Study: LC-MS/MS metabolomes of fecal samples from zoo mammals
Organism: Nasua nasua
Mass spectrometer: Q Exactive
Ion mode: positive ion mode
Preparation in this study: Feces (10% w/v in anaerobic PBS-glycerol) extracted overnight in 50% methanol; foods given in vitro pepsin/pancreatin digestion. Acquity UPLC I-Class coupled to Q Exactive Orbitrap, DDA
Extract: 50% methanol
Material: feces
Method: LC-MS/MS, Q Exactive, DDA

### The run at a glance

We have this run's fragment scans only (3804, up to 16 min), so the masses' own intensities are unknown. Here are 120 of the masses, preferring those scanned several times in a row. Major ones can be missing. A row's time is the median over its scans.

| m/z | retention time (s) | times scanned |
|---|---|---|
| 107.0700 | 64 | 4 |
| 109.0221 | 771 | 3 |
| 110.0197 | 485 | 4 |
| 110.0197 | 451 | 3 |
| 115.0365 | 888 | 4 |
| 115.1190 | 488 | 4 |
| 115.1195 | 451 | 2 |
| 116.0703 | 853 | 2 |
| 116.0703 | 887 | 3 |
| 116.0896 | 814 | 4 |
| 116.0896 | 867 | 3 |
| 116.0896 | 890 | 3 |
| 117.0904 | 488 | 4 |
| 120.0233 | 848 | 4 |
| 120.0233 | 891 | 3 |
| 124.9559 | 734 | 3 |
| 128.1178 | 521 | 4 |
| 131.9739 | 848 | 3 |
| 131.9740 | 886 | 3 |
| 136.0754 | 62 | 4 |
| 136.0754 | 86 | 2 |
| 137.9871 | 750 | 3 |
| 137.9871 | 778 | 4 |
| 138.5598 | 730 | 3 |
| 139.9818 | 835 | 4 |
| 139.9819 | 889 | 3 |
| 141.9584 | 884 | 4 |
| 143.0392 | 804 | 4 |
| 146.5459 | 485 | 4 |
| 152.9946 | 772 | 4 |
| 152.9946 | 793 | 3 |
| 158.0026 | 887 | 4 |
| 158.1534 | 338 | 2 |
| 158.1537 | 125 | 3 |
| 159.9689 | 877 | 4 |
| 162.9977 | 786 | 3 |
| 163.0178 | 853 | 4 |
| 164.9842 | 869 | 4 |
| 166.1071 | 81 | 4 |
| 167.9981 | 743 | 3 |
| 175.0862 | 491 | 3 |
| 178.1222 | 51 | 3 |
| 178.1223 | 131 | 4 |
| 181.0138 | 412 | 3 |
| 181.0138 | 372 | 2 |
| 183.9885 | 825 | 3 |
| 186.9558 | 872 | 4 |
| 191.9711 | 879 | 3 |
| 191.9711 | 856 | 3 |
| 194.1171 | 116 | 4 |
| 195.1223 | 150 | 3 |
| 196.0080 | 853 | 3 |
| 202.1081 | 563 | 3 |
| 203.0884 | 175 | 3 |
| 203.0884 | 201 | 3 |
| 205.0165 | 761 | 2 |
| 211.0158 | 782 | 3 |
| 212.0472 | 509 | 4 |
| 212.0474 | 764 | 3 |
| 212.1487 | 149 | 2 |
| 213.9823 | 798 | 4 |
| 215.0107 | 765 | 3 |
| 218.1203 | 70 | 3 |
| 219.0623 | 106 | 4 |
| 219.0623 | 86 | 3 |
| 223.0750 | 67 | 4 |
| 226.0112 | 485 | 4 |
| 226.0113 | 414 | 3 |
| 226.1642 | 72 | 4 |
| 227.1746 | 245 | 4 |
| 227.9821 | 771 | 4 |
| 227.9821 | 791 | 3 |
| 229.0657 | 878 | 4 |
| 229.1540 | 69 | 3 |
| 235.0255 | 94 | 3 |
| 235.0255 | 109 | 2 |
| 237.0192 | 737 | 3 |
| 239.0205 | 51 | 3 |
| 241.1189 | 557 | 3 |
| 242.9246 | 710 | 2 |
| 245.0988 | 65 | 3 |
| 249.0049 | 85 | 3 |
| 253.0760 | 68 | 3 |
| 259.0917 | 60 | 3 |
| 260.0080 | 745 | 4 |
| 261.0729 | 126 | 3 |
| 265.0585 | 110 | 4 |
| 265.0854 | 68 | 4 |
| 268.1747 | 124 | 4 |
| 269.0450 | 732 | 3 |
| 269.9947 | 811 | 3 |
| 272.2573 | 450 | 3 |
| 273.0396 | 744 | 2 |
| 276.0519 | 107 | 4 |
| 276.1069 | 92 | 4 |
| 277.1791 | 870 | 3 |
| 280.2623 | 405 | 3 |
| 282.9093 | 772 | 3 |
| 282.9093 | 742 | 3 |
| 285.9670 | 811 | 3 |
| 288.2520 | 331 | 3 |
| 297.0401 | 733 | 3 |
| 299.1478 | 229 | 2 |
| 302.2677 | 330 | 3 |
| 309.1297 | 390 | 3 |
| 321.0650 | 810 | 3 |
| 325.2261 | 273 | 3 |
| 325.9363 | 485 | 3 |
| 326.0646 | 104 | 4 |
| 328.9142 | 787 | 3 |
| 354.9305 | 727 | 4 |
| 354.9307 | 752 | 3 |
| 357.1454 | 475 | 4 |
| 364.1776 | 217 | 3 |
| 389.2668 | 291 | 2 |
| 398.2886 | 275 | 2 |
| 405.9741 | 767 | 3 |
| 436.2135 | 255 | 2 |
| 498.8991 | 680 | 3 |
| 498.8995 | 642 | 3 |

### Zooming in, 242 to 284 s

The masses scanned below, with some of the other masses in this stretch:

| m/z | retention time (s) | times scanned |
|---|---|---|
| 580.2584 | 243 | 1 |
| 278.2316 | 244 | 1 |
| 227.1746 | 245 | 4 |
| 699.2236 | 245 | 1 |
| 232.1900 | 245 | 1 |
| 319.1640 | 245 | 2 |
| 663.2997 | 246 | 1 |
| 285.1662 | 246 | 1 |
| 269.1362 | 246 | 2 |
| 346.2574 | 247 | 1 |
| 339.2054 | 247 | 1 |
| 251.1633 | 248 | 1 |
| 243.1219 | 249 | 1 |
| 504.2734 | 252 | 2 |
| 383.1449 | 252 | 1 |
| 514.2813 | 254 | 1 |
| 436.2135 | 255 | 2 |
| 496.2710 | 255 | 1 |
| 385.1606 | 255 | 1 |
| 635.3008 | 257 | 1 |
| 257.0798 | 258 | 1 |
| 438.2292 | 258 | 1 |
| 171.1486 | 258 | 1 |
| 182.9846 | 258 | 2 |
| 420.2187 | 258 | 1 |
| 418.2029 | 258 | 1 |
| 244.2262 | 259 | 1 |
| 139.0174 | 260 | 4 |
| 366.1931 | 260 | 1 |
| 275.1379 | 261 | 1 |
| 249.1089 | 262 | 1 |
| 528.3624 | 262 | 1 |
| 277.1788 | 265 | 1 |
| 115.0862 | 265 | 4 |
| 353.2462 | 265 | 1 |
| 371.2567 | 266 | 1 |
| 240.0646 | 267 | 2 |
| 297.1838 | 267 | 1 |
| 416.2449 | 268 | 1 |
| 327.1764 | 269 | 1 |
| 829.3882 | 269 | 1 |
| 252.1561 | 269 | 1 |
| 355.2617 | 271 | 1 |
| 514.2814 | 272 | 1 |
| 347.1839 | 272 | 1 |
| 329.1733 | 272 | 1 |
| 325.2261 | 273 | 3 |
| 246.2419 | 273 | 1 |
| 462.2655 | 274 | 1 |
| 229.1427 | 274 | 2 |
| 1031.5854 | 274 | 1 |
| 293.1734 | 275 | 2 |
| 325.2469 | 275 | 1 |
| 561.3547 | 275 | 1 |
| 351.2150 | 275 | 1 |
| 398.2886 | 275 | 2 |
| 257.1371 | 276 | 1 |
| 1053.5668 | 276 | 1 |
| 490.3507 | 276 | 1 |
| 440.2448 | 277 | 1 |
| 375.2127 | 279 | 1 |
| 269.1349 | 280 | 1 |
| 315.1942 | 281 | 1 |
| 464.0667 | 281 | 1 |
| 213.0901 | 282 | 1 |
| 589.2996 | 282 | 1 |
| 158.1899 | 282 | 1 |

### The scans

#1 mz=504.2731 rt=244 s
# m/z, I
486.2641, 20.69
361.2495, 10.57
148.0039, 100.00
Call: Ion formula probably C26H43NNaO5S+. Estimated probability 0.58. Likely class: Steroids and steroid derivatives.
Fragment ions: 148.0039 = C2H7NNaO3S+ | 486.2641 = C26H41NNaO4S+ (loss of H2O)
Chance of each structure for C26H43NO5S [M+Na]+: CC(CCC(=O)NCCS(=O)(=O)O)C1CCC2C3CC=C4CC(O)CCC4(C)C3CCC12C: 11% | CC(CCC(=O)NCCS(=O)(=O)O)C1CCC2C3C(O)CC4CC=CCC4(C)C3CCC12C (in silico): 3% | CC(CCC(=O)NCCS(=O)(=O)O)C1CCC2C3CCC4CCCCC4(C)C3CC(=O)C12C (in silico): 3% | not listed: 83%

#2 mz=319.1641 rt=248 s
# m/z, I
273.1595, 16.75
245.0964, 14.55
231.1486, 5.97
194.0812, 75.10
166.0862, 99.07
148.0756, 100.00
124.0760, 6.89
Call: C17H23N2O4+; most likely C17H22N2O4 as [M+H]+. No structure assigned. Estimated probability 0.94.
Fragment ions: 124.0760 = C7H10NO+ | 148.0756 = C9H10NO+ | 166.0862 = C9H12NO2+ | 194.0812 = C10H12NO3+ | 231.1486 = C14H19N2O+ (loss of C3H4O3) | 273.1595 = C16H21N2O2+ (loss of CH2O2)

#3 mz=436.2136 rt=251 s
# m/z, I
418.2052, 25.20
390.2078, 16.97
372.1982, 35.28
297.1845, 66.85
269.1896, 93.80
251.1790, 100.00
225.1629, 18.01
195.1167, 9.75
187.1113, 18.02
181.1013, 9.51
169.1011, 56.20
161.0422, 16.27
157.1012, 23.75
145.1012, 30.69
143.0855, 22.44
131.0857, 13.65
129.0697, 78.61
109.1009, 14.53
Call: C23H34NO5S+; most likely C23H33NO5S as [M+H]+. No structure assigned. Estimated probability 0.82.
Fragment ions: 109.1009 = C8H13+ | 129.0697 = C10H9+ | 131.0857 = C10H11+ | 143.0855 = C11H11+ | 145.1012 = C11H13+ | 157.1012 = C12H13+ | 161.0422 = C10H9S+ | 169.1011 = C13H13+ | 181.1013 = C14H13+ | 187.1113 = C13H15O+ | 195.1167 = C15H15+ | 225.1629 = C17H21+ | 251.1790 = C19H23+ | 269.1896 = C19H25O+ | 297.1845 = C20H25O2+ | 372.1982 = C22H30NO2S+ (loss of CH2O2 + H2O) | 418.2052 = C23H32NO4S+ (loss of H2O)

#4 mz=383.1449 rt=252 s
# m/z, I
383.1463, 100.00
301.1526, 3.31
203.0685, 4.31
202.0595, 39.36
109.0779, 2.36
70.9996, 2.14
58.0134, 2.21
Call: C20H24NaO6+; most likely C20H24O6 as [M+Na]+. No structure assigned. Estimated probability 0.89.
Fragment ions: 202.0595 = C10H11NaO3+• | 203.0685 = C10H12NaO3+ | 383.1463 = C20H24NaO6+ (precursor)
Chance of each structure for C20H24O6 [M+Na]+: C=CCc1cc(O)c(OC(C)C(O)c2ccc(O)c(OC)c2)c(OC)c1 (in silico): 15% | C=CCc1cc(OC)c(OC(C)C(O)c2ccc(O)c(OC)c2)cc1O (in silico): 3% | C=CC(O)c1ccc(OC(C)C(O)c2ccc(O)c(OC)c2)c(OC)c1 (in silico): 3% | not listed: 79%

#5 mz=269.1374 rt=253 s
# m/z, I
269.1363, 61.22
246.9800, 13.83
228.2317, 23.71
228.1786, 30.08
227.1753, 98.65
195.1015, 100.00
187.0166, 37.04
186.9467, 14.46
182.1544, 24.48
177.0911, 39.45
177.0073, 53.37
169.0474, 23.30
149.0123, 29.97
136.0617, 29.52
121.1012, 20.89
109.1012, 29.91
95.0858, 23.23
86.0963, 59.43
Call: Low-mass fragments fit 136.0617 C5H6N5+, 121.1012 C9H13+, 109.1012 C8H13+, 95.0858 C7H11+, 86.0963 C5H12N+.

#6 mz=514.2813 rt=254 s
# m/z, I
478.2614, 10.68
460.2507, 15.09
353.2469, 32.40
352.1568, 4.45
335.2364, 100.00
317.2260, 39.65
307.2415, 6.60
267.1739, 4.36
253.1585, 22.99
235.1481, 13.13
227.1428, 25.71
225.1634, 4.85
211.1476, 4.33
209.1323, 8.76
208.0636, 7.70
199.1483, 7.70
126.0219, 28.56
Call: [M+H]+ of C26H43NO7S; best candidate, uncertain: 7-oxo-taurodeoxycholate, CC(CCC(=O)NCCS(=O)(=O)O)C1CCC2C3C(=O)CC4CC(O)CCC4(C)C3CC(O)C12C. Estimated probability 0.53. Likely class: Steroids and steroid derivatives.
Fragment ions: 126.0219 = C2H8NO3S+ | 199.1483 = C15H19+ | 208.0636 = C7H14NO4S+ | 209.1323 = C16H17+ | 211.1476 = C16H19+ | 225.1634 = C17H21+ | 227.1428 = C16H19O+ | 235.1481 = C18H19+ | 253.1585 = C18H21O+ | 267.1739 = C19H23O+ | 307.2415 = C23H31+ | 317.2260 = C24H29+ | 335.2364 = C24H31O+ | 352.1568 = C18H26NO4S+ | 353.2469 = C24H33O2+ | 460.2507 = C26H38NO4S+ (loss of 3 H2O) | 478.2614 = C26H40NO5S+ (loss of 2 H2O)
Chance of each structure for C26H43NO7S [M+H]+: 7-oxo-taurodeoxycholate, CC(CCC(=O)NCCS(=O)(=O)O)C1CCC2C3C(=O)CC4CC(O)CCC4(C)C3CC(O)C12C: 53% | not listed: 47%

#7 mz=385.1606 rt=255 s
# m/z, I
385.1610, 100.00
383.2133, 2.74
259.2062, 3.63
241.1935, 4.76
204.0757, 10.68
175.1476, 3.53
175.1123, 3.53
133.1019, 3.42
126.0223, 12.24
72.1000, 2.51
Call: Ion formula probably C20H26NaO6+.

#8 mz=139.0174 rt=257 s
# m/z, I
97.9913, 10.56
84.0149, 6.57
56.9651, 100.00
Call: Probably not a sample metabolite as such: calcium adduct ion, CaC4H7N2O+. Estimated probability 0.92.

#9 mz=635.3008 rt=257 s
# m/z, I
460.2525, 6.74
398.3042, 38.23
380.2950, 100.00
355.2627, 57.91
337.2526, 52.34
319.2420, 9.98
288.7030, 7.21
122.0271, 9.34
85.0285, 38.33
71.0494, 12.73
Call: Low-mass fragments fit 85.0285 C4H5O2+, 71.0494 C4H7O+. Tentative formulas, best first: C28H47N2O14+, score 0.18.

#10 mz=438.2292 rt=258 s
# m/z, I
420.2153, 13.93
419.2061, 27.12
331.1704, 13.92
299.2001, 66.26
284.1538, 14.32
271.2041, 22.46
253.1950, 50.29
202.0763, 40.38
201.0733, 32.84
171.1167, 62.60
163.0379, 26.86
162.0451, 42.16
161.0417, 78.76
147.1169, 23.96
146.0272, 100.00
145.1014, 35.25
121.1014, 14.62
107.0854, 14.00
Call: C23H36NO5S+; most likely C23H35NO5S as [M+H]+. No structure assigned. Estimated probability 0.73.
Fragment ions: 107.0854 = C8H11+ | 121.1014 = C9H13+ | 145.1014 = C11H13+ | 146.0272 = C5H8NO2S+ | 147.1169 = C11H15+ | 161.0417 = C10H9S+ | 171.1167 = C13H15+ | 201.0733 = C13H13S+ | 253.1950 = C19H25+ | 299.2001 = C20H27O2+

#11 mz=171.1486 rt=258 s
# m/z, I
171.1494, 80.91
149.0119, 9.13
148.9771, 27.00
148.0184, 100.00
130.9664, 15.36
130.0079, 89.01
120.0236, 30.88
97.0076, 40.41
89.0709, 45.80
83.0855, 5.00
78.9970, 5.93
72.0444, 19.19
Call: C9H19N2O+; most likely C9H18N2O as [M+H]+. No structure assigned. Some main peaks are unassigned, so the spectrum may be mixed.

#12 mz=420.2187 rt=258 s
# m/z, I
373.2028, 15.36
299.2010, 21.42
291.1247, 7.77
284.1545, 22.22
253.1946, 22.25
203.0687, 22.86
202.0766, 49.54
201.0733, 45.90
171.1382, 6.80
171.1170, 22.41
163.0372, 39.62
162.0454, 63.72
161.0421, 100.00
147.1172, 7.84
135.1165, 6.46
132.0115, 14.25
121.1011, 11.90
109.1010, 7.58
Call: Elutes with scan 10, and the two masses fit one molecule, C23H35NO5S, as [M+H]+ there and [M+H-H2O]+ here. The ion is then C23H34NO4S+.
Fragment ions: 109.1010 = C8H13+ | 121.1011 = C9H13+ | 132.0115 = C4H6NO2S+ | 135.1165 = C10H15+ | 147.1172 = C11H15+ | 161.0421 = C10H9S+ | 171.1170 = C13H15+ | 171.1382 = C10H19O2+ | 201.0733 = C13H13S+ | 253.1946 = C19H25+ | 299.2010 = C20H27O2+

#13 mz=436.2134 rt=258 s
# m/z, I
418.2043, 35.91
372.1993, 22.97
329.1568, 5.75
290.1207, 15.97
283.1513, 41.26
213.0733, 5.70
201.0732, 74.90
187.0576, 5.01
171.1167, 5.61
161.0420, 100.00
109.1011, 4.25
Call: C23H34NO5S+; most likely C23H33NO5S as [M+H]+. No structure assigned. This scan alone may not settle the call. Estimated probability 0.73.
Fragment ions: 109.1011 = C8H13+ | 161.0420 = C10H9S+ | 171.1167 = C13H15+ | 187.0576 = C12H11S+ | 201.0732 = C13H13S+ | 213.0733 = C14H13S+ | 283.1513 = C19H23S+ | 290.1207 = C16H20NO2S+ | 329.1568 = C20H25O2S+ | 372.1993 = C22H30NO2S+ (loss of CH2O2 + H2O) | 418.2043 = C23H32NO4S+ (loss of H2O)

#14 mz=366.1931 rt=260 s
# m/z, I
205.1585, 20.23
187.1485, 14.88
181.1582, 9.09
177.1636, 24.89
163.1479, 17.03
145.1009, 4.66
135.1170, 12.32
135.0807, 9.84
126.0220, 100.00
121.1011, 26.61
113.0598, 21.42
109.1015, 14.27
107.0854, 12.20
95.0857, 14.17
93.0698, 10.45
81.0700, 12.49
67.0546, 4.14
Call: Ion formula probably C16H32NO6S+. Estimated probability 0.72.
Fragment ions: 67.0546 = C5H7+ | 81.0700 = C6H9+ | 93.0698 = C7H9+ | 95.0857 = C7H11+ | 107.0854 = C8H11+ | 109.1015 = C8H13+ | 113.0598 = C6H9O2+ | 121.1011 = C9H13+ | 126.0220 = C2H8NO3S+ | 135.0807 = C9H11O+ | 135.1170 = C10H15+ | 145.1009 = C11H13+ | 163.1479 = C12H19+ | 177.1636 = C13H21+ | 181.1582 = C12H21O+ | 187.1485 = C14H19+ | 205.1585 = C14H21O+

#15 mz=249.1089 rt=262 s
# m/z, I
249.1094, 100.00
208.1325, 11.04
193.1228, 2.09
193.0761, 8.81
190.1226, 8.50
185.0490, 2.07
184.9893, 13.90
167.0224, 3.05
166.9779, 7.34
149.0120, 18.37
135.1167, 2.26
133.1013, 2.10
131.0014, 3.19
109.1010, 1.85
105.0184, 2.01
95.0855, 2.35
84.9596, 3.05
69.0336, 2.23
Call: Ion formula C12H18NaO4+; adduct and structure open. This scan alone may not settle the call.

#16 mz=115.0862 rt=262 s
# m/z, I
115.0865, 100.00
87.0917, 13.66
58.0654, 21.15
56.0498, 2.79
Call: Ion formula C5H11N2O+; adduct and structure open. Possibly formed in the source. Estimated probability 1.00.
Fragment ions: 56.0498 = C3H6N+ (loss of C2H5NO) | 58.0654 = C3H8N+ (loss of C2H3NO) | 87.0917 = C4H11N2+ (loss of CO) | 115.0865 = C5H11N2O+ (precursor)

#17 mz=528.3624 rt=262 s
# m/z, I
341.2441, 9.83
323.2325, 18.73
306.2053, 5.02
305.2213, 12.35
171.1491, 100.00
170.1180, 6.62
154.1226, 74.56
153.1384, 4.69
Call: Low-mass fragments fit 171.1491 C9H19N2O+, 170.1180 C9H16NO2+, 154.1226 C9H16NO+. Tentative formulas, best first: C27H50N3O7+, score 0.27.

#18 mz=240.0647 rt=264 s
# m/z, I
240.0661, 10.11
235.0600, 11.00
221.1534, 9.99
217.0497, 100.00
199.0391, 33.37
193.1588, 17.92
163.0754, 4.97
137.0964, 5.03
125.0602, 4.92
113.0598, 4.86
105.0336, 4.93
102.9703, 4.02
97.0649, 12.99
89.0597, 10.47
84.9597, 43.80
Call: Low-mass fragments fit 97.0649 C6H9O+, 89.0597 C4H9O2+.

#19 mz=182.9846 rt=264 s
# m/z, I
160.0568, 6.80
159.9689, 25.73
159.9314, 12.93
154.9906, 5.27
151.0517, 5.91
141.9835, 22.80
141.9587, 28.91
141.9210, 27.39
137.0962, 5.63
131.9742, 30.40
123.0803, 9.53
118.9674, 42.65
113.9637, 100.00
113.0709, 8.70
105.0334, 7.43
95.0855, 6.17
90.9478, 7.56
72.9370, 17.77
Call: Likely inorganic or metal-containing ion. Estimated probability 0.80.

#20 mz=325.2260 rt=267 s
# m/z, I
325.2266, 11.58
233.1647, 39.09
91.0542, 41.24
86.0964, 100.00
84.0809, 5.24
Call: Ion formula C21H29N2O+; adduct and structure open. Estimated probability 1.00. Likely class: Carboxylic acids and derivatives.
Fragment ions: 84.0809 = C5H10N+ | 86.0964 = C5H12N+ | 91.0542 = C7H7+ | 233.1647 = C14H21N2O+ (loss of C7H8) | 325.2266 = C21H29N2O+ (precursor)

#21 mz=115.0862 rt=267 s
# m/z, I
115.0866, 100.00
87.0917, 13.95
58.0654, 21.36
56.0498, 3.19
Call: [M+H]+ of C5H10N2O; best candidate, uncertain: 1,3-Dimethyl-2-imidazolidinone, CN1CCN(C)C1=O. Estimated probability 0.68.
Fragment ions: 56.0498 = C3H6N+ (loss of C2H5NO) | 58.0654 = C3H8N+ (loss of C2H3NO) | 87.0917 = C4H11N2+ (loss of CO) | 115.0866 = C5H11N2O+ (precursor)
Chance of each structure for C5H10N2O [M+H]+: 1,3-Dimethyl-2-imidazolidinone, CN1CCN(C)C1=O: 68% | 1-methylpiperazin-2-one, CN1CCNCC1=O: 7% | not listed: 25%

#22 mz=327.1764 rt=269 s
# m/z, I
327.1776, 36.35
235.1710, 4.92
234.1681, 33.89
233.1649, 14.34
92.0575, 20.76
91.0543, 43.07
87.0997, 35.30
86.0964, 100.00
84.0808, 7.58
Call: Low-mass fragments fit 91.0543 C7H7+, 86.0964 C5H12N+, 84.0808 C5H10N+.

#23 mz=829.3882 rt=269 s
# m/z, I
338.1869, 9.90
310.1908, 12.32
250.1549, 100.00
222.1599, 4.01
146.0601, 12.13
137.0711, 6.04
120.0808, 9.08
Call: Low-mass fragments fit 137.0711 C7H9N2O+, 120.0808 C8H10N+.

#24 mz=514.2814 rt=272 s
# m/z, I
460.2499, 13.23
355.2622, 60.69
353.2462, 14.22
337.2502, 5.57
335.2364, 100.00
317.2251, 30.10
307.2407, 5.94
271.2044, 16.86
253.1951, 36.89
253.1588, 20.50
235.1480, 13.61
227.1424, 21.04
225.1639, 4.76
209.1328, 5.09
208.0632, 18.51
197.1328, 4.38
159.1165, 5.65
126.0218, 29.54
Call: C26H44NO7S+; most likely C26H43NO7S as [M+H]+. No structure assigned. Estimated probability 0.75.
Fragment ions: 126.0218 = C2H8NO3S+ | 159.1165 = C12H15+ | 197.1328 = C15H17+ | 208.0632 = C7H14NO4S+ | 209.1328 = C16H17+ | 225.1639 = C17H21+ | 227.1424 = C16H19O+ | 235.1480 = C18H19+ | 253.1588 = C18H21O+ | 253.1951 = C19H25+ | 271.2044 = C19H27O+ | 307.2407 = C23H31+ | 317.2251 = C24H29+ | 335.2364 = C24H31O+ | 353.2462 = C24H33O2+ | 355.2622 = C24H35O2+ | 460.2499 = C26H38NO4S+ (loss of 3 H2O)
Chance of each structure for C26H43NO7S [M+H]+: 7-oxo-taurodeoxycholate, CC(CCC(=O)NCCS(=O)(=O)O)C1CCC2C3C(=O)CC4CC(O)CCC4(C)C3CC(O)C12C: 7% | CC(CCC(=O)NCCS(=O)(=O)O)C1CCC23C4C(CC(O)C12C)C1(C)CCC(O)CC1CC43O: 5% | CC(CCC(=O)NCCS(=O)(=O)O)C1CCC2C3C(=O)C(O)C4CC(O)CCC4(C)C3CCC12C (in silico): 3% | not listed: 85%

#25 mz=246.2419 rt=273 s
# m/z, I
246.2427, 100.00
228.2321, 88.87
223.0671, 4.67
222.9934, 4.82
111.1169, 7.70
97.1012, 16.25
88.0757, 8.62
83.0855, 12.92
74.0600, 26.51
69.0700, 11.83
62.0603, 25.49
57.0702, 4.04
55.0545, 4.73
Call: Level 3: related to the [M+H]+ ion of N-(10-hydroxy-10-methylundecyl)acetamide, CC(=O)NCCCCCCCCCC(C)(C)O, with +H2 (+2.0157 Da). 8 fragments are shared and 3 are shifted. That gives C14H31NO2 ([M+H]+). The formula is firmer than the structure.
Fragment ions: 55.0545 = C4H7+ | 57.0702 = C4H9+ | 62.0603 = C2H8NO+ | 69.0700 = C5H9+ | 74.0600 = C3H8NO+ | 83.0855 = C6H11+ | 97.1012 = C7H13+ | 111.1169 = C8H15+ | 228.2321 = C14H30NO+ (loss of H2O) | 246.2427 = C14H32NO2+ (precursor)

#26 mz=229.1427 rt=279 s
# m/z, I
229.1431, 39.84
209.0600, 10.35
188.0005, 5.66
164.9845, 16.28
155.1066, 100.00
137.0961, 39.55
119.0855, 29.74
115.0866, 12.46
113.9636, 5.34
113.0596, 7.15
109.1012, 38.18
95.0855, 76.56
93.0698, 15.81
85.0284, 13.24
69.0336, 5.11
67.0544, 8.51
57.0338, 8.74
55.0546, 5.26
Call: C12H21O4+; most likely C12H20O4 as [M+H]+. No structure assigned. Estimated probability 0.94.
Fragment ions: 55.0546 = C4H7+ | 57.0338 = C3H5O+ | 67.0544 = C5H7+ | 69.0336 = C4H5O+ | 85.0284 = C4H5O2+ | 93.0698 = C7H9+ | 95.0855 = C7H11+ | 109.1012 = C8H13+ | 113.0596 = C6H9O2+ | 119.0855 = C9H11+ | 137.0961 = C9H13O+ (loss of C3H8O3) | 155.1066 = C9H15O2+ (loss of C3H6O2) | 229.1431 = C12H21O4+ (precursor)

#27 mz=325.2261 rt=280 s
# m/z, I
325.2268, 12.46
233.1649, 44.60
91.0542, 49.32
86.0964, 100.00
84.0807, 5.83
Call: Denatonium, CC[N+](CC)(CC(=O)Nc1c(C)cccc1C)Cc1ccccc1; C21H29N2O, [M]+. No standard was run. Estimated probability 0.90. Likely class: Carboxylic acids and derivatives.
Fragment ions: 84.0807 = C5H10N+ | 86.0964 = C5H12N+ | 91.0542 = C7H7+ benzyl/tropylium | 233.1649 = C14H21N2O+ (loss of C7H8) | 325.2268 = C21H29N2O+ (precursor)
Chance of each structure for C21H29N2O [M]+: Denatonium, CC[N+](CC)(CC(=O)Nc1c(C)cccc1C)Cc1ccccc1: 90% | not listed: 10%

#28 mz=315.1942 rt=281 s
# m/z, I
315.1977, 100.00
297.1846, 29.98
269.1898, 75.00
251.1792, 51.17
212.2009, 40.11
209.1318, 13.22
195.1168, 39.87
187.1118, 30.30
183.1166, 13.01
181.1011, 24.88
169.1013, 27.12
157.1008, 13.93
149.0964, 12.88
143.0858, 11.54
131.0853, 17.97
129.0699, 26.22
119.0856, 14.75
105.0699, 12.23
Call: Neutral losses: H2O to 297.1846, CH2O2 to 269.1898, CH2O2 + H2O to 251.1792. Low-mass fragments fit 169.1013 C13H13+, 157.1008 C12H13+, 149.0964 C10H13O+, 143.0858 C11H11+, 131.0853 C10H11+, 129.0699 C10H9+, 119.0856 C9H11+, 105.0699 C8H9+.

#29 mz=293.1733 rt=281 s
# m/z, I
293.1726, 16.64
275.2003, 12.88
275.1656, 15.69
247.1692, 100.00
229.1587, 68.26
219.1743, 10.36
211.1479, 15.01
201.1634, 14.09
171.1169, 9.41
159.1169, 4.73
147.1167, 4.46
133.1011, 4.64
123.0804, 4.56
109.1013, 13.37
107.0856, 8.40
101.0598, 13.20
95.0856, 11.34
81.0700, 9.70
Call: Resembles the [M+H]+ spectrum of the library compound (CC(C(=O)O)=C1CCC2(C)CCC(O)C(C)C2C1=O, m/z 267.1591); the precursor differs by +C2H2. (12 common, 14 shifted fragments) That gives C17H24O4 ([M+H]+). Reads as C2H2 more (two carbons and a double bond). Treat the relationship as a lead only.
Fragment ions: 81.0700 = C6H9+ | 95.0856 = C7H11+ | 107.0856 = C8H11+ | 109.1013 = C8H13+ | 123.0804 = C8H11O+ | 133.1011 = C10H13+ | 147.1167 = C11H15+ | 159.1169 = C12H15+ | 171.1169 = C13H15+ | 201.1634 = C15H21+ (loss of C2H4O4) | 211.1479 = C16H19+ | 219.1743 = C15H23O+ (loss of C2H2O3) | 229.1587 = C16H21O+ (loss of CH2O2 + H2O) | 247.1692 = C16H23O2+ (loss of CH2O2) | 293.1726 = C17H25O4+ (precursor)

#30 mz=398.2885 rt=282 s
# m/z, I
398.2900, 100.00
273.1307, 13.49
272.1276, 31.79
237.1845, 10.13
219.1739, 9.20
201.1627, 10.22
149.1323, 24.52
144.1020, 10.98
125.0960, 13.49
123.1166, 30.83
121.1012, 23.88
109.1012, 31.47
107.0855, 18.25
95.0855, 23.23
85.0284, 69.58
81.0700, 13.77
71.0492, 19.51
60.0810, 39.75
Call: Lipid: CAR 15:2;O (C22H39NO5, [M+H]+).
Fragment ions: 60.0810 = C3H10N+ | 71.0492 = C4H7O+ | 81.0700 = C6H9+ | 85.0284 = C4H5O2+ | 95.0855 = C7H11+ | 107.0855 = C8H11+ | 109.1012 = C8H13+ | 121.1012 = C9H13+ | 123.1166 = C9H15+ | 125.0960 = C8H13O+ | 144.1020 = C7H14NO2+ | 149.1323 = C11H17+ | 201.1627 = C15H21+ | 219.1739 = C15H23O+ | 237.1845 = C15H25O2+ | 398.2900 = C22H40NO5+ (precursor)

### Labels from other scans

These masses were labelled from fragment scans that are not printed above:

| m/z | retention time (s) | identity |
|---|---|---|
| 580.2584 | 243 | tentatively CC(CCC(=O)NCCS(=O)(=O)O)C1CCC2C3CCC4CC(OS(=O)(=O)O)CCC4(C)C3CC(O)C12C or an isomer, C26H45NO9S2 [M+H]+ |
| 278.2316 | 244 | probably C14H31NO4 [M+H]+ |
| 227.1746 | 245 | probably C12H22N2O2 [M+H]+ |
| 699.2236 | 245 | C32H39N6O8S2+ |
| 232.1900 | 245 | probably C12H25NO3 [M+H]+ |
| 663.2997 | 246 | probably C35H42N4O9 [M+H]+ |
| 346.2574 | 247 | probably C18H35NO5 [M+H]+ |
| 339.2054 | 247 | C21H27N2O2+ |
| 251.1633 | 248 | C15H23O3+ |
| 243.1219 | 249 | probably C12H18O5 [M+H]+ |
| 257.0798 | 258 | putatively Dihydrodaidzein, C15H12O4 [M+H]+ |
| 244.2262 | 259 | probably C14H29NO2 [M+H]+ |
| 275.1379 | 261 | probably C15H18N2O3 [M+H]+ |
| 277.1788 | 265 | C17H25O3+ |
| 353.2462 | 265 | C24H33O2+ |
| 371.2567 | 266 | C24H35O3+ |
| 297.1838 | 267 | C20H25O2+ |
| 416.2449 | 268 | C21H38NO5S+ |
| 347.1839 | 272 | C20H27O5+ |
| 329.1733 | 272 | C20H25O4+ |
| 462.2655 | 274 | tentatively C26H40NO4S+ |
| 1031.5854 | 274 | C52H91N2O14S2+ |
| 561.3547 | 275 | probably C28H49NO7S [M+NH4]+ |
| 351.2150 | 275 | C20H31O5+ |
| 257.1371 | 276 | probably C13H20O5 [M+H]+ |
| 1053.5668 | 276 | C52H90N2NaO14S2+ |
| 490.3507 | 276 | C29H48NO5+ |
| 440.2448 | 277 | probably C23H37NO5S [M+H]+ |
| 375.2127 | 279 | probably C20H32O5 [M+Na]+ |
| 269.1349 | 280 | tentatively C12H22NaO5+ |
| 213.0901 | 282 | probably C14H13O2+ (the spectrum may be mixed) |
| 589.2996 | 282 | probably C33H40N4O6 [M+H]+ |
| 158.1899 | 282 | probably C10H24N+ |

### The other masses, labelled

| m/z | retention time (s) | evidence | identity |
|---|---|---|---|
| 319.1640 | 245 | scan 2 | probably C17H22N2O4 [M+H]+ |
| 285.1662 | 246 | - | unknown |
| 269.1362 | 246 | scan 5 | unknown |
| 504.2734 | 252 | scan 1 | tentatively C26H43NNaO5S+ |
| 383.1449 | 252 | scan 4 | probably C20H24O6 [M+Na]+ |
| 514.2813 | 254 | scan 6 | tentatively 7-oxo-taurodeoxycholate, C26H43NO7S [M+H]+ |
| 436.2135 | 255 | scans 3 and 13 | probably C23H33NO5S [M+H]+ |
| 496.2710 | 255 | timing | probably [M+H-H2O]+ of the molecule that gives 514.2813 (tentatively 7-oxo-taurodeoxycholate) |
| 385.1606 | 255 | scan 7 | tentatively C20H26NaO6+ |
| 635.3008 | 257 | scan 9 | unknown |
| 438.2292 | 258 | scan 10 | probably C23H35NO5S [M+H]+ |
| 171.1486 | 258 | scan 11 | probably C9H18N2O [M+H]+ (the spectrum may be mixed) |
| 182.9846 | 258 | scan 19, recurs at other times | probably an inorganic or metal-containing ion (perhaps background, or a peak's tail) |
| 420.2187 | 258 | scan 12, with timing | probably [M+H-H2O]+ of the molecule that gives 438.2292 (C23H35NO5S) |
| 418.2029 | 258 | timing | probably [M+H-H2O]+ of the molecule that gives 436.2135 (C23H33NO5S) |
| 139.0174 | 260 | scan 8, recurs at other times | probably a calcium adduct ion (perhaps background, or a peak's tail) |
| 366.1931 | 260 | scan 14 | tentatively C16H32NO6S+ |
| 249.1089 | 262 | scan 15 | probably C12H18NaO4+ |
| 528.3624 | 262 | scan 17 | unknown |
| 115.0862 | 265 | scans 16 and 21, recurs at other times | tentatively 1,3-Dimethyl-2-imidazolidinone, C5H10N2O [M+H]+ (perhaps background, or a peak's tail) |
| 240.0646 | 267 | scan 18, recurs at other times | unknown (perhaps background, or a peak's tail) |
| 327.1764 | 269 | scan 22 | unknown |
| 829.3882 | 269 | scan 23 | unknown |
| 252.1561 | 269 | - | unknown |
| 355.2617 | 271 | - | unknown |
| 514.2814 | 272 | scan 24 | probably C26H43NO7S [M+H]+ |
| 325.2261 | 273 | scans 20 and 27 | Denatonium, C21H29N2O [M]+, usually a lab contaminant |
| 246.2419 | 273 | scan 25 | probably C14H31NO2 [M+H]+ |
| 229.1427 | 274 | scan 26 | probably C12H20O4 [M+H]+ |
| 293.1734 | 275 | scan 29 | probably C17H24O4 [M+H]+ |
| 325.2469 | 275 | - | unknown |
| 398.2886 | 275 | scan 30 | CAR 15:2;O, C22H39NO5 [M+H]+ |
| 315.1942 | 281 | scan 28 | unknown |
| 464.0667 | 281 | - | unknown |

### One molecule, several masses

- At 254 s, 2 masses probably come from one molecule, tentatively 7-oxo-taurodeoxycholate (C26H43NO7S): 514.2813 [M+H]+ and 496.2710 [M+H-H2O]+.
- At 255 s, 2 masses probably come from one molecule, C23H33NO5S: 436.2135 [M+H]+ and 418.2029 [M+H-H2O]+.
- At 258 s, 2 masses probably come from one molecule, C23H35NO5S: 438.2292 [M+H]+ and 420.2187 [M+H-H2O]+.